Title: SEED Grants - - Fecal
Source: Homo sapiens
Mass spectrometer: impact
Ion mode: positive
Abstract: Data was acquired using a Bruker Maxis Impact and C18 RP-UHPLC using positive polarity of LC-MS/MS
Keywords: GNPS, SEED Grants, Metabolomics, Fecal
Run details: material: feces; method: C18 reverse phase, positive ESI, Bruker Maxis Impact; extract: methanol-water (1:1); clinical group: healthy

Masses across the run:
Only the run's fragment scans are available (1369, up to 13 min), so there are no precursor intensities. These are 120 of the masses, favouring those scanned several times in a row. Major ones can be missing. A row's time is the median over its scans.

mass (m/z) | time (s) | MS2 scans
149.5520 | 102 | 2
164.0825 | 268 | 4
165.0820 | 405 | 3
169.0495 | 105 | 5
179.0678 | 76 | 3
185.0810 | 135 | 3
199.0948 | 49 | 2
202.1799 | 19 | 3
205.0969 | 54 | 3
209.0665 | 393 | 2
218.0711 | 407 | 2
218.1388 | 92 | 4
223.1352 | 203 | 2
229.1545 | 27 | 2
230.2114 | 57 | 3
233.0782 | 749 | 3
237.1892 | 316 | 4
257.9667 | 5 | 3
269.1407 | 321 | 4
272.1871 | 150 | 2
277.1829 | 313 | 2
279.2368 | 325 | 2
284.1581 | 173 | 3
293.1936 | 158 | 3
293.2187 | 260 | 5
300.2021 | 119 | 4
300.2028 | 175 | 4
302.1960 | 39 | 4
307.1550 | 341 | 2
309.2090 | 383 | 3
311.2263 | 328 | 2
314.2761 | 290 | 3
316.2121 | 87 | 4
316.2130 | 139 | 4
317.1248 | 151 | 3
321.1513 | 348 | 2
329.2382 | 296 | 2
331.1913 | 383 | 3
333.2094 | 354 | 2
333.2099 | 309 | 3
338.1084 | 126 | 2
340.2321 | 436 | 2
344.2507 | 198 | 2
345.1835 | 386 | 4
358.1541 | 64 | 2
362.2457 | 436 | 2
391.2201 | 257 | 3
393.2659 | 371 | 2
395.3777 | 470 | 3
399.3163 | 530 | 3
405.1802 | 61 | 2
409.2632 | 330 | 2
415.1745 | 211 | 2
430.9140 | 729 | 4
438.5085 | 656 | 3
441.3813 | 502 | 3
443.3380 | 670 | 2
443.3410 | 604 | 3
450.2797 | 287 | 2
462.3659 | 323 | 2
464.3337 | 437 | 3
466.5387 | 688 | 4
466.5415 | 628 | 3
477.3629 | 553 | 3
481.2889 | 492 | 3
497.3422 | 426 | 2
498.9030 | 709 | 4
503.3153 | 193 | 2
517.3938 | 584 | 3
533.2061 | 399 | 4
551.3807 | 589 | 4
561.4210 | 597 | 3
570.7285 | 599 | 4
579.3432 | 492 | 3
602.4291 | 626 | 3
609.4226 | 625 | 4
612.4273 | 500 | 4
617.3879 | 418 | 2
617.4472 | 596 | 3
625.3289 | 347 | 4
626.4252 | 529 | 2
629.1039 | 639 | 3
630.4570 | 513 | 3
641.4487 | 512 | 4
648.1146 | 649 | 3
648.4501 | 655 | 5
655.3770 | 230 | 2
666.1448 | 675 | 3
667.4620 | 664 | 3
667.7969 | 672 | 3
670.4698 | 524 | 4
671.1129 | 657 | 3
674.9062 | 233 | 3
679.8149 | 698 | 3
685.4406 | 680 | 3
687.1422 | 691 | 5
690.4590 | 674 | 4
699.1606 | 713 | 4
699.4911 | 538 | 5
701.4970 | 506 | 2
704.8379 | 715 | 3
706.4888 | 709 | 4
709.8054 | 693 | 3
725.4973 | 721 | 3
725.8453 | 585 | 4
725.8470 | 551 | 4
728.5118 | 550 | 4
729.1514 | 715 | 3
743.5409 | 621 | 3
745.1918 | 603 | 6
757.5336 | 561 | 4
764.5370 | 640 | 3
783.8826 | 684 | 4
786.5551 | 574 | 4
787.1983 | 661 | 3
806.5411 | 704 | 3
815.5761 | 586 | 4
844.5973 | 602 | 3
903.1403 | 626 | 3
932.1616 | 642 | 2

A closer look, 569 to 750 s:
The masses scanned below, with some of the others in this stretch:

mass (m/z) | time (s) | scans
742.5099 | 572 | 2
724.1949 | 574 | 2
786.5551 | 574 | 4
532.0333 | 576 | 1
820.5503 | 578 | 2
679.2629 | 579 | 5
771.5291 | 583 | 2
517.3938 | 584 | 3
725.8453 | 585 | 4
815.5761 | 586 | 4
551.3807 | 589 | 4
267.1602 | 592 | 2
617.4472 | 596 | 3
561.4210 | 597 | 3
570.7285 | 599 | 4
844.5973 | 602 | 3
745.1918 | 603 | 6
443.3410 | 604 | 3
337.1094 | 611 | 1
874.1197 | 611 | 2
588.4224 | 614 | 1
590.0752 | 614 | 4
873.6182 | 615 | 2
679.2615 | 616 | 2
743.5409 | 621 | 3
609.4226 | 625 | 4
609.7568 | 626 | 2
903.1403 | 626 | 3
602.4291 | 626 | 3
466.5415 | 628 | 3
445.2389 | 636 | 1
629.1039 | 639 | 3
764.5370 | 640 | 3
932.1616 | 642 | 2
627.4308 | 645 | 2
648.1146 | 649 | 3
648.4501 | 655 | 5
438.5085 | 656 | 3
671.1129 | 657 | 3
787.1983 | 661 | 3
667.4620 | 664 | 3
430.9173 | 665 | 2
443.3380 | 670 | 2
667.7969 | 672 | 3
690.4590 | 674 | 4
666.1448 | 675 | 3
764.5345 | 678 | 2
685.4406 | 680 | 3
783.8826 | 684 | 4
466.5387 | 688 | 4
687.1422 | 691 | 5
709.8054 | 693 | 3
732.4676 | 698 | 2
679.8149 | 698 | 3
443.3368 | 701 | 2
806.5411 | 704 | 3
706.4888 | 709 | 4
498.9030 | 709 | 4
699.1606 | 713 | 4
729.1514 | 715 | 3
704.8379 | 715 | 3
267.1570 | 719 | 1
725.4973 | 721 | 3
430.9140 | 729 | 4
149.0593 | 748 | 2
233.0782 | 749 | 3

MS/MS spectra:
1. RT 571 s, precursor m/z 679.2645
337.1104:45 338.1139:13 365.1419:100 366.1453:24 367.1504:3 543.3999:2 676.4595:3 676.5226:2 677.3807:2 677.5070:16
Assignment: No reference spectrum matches. Formula candidates: C33H43O15+, score 0.21.

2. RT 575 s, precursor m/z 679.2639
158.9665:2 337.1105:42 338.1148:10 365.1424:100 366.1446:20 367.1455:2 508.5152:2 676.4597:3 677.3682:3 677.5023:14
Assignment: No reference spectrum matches. Formula candidates: C33H43O15+, score 0.27.

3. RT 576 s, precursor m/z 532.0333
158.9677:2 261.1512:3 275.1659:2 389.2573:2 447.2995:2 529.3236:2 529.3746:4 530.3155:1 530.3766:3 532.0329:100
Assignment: Reads as inorganic or metal-containing ion. This scan alone may not settle the call.

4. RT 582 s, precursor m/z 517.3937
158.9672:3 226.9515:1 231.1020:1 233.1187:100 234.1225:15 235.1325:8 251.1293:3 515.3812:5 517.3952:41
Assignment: Tentative composition C30H54NaO5+. This scan alone may not settle the call.

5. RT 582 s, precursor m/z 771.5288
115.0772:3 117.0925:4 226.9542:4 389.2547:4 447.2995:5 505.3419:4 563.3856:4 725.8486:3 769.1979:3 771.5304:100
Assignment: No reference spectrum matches. No formula scored well. By mass alone: 115.0772 C6H11O2+.

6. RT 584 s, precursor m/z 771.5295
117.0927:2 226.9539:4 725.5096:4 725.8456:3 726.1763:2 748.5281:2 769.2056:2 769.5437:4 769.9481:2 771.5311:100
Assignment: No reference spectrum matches. No formula scored well.

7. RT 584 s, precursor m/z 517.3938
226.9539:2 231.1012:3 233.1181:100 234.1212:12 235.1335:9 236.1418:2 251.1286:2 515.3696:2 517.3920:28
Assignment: Tentative composition C30H54NaO5+. This scan alone may not settle the call.

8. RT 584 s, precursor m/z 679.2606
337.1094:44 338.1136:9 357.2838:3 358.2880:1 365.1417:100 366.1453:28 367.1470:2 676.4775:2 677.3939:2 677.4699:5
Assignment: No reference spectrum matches. Formula candidates: C33H43O15+, score 0.34.

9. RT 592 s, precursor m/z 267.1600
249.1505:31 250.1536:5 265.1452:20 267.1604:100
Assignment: Likely formula C15H22O4 ([M+H]+, ion C15H23O4+).

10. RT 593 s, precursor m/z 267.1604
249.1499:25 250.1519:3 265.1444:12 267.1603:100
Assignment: Likely formula C15H22O4 ([M+H]+, ion C15H23O4+).

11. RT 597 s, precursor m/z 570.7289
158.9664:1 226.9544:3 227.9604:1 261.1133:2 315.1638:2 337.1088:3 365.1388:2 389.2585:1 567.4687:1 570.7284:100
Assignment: Reads as inorganic or metal-containing ion. This scan alone may not settle the call.

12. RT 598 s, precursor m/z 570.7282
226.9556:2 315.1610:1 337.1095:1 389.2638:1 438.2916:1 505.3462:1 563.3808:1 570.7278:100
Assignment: Reads as inorganic or metal-containing ion. This scan alone may not settle the call.

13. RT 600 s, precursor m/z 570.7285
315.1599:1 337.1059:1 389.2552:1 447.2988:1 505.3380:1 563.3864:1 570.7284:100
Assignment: Reads as inorganic or metal-containing ion. This scan alone may not settle the call.

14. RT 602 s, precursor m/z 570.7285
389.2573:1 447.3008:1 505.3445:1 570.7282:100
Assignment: Reads as inorganic or metal-containing ion. This scan alone may not settle the call.

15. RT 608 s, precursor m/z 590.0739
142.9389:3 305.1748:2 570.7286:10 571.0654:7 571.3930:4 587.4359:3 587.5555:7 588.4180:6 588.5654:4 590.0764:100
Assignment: Reads as inorganic or metal-containing ion.

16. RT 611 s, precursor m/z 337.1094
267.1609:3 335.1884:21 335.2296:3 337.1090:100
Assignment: Tentative composition C18H18NaO5+. This ion alone may not settle the call.

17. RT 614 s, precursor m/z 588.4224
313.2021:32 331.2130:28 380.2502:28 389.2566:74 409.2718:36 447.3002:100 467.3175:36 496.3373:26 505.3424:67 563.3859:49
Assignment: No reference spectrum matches. Formula candidates: C30H58N3O8+, score 0.09.

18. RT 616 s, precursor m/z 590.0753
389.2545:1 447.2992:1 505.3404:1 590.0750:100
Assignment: Reads as inorganic or metal-containing ion. This scan alone may not settle the call.

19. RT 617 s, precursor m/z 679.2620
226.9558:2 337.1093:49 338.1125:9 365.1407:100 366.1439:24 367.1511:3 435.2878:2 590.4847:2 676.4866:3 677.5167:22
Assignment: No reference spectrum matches. Formula candidates: C33H43O15+, score 0.35.

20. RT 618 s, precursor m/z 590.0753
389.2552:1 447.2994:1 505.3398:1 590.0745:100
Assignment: Reads as inorganic or metal-containing ion. This scan alone may not settle the call.

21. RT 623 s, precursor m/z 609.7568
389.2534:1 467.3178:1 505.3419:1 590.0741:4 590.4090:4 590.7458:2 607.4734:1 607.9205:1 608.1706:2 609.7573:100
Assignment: Reads as inorganic or metal-containing ion. This scan alone may not settle the call.

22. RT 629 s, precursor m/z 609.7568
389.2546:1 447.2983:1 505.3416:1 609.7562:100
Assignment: Reads as inorganic or metal-containing ion. This scan alone may not settle the call.

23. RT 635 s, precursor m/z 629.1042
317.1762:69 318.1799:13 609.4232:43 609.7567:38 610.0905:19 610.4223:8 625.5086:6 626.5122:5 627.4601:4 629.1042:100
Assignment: Reads as inorganic or metal-containing ion. This scan alone may not settle the call.

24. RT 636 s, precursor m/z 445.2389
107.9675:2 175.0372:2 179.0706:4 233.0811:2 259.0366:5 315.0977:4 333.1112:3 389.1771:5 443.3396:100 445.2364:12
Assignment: Assigned ions: 315.0977 C12H21NaO6P+, 259.0366 C8H13NaO6P+. Tentative composition C20H39NaO7P+. Much of the strong signal is not assigned to this ion.

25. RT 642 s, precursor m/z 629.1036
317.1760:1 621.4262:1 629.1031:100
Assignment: Reads as inorganic or metal-containing ion. This scan alone may not settle the call.

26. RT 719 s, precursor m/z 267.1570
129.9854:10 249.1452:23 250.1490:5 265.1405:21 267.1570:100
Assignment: Tentative composition C13H24NaO4+.

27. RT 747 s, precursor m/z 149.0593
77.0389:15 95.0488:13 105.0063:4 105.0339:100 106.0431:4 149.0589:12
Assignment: Ion formula C9H9O2+; adduct and structure open.
Chance of each structure: 24% 2-Hydroxyethyl benzoate, O=C(OCCO)c1ccccc1 as [M+H-H2O]+; 16% Vinyl benzoate, C=COC(=O)c1ccccc1 as [M+H]+; 60% other

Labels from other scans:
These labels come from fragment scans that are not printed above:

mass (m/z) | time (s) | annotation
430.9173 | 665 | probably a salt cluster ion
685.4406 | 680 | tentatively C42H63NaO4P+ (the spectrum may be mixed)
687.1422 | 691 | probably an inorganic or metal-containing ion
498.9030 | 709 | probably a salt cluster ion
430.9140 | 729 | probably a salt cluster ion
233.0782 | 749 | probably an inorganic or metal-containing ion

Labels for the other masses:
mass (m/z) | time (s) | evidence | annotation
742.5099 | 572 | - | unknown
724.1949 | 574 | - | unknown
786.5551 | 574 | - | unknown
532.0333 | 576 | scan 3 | probably an inorganic or metal-containing ion
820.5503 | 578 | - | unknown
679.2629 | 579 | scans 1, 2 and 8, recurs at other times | unknown (perhaps background, or a peak's tail)
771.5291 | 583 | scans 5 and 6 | unknown
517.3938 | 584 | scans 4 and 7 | tentatively C30H54NaO5+
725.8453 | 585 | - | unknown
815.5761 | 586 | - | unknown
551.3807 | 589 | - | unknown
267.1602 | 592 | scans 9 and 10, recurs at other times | probably C15H22O4 [M+H]+ (perhaps background, or a peak's tail)
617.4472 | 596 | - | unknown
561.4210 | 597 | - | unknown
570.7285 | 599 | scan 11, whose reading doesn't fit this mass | unknown
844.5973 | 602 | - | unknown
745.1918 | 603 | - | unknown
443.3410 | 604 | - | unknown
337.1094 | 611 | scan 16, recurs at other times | tentatively C18H18NaO5+ (perhaps background, or a peak's tail)
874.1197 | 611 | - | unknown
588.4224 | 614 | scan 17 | unknown
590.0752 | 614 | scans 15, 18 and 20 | probably an inorganic or metal-containing ion
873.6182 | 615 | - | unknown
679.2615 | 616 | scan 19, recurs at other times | unknown (perhaps background, or a peak's tail)
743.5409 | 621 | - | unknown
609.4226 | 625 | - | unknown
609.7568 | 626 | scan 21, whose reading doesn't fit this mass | unknown
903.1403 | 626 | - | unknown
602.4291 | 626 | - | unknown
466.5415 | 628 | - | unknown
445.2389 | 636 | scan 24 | tentatively C20H39NaO7P+ (the spectrum may be mixed)
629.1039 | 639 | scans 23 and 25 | probably an inorganic or metal-containing ion
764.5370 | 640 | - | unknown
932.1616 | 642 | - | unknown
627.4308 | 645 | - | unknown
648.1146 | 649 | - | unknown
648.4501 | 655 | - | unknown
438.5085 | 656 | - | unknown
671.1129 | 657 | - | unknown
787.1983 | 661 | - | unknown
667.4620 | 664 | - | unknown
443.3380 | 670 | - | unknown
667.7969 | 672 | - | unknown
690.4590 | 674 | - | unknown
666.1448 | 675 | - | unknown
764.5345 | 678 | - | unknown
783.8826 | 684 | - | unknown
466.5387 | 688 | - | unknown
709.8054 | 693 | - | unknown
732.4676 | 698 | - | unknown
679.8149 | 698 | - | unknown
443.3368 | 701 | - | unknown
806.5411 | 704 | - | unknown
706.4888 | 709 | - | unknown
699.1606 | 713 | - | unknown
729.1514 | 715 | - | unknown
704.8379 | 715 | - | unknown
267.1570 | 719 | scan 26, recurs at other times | tentatively C13H24NaO4+ (perhaps background, or a peak's tail)
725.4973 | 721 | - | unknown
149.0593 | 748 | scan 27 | C9H9O2+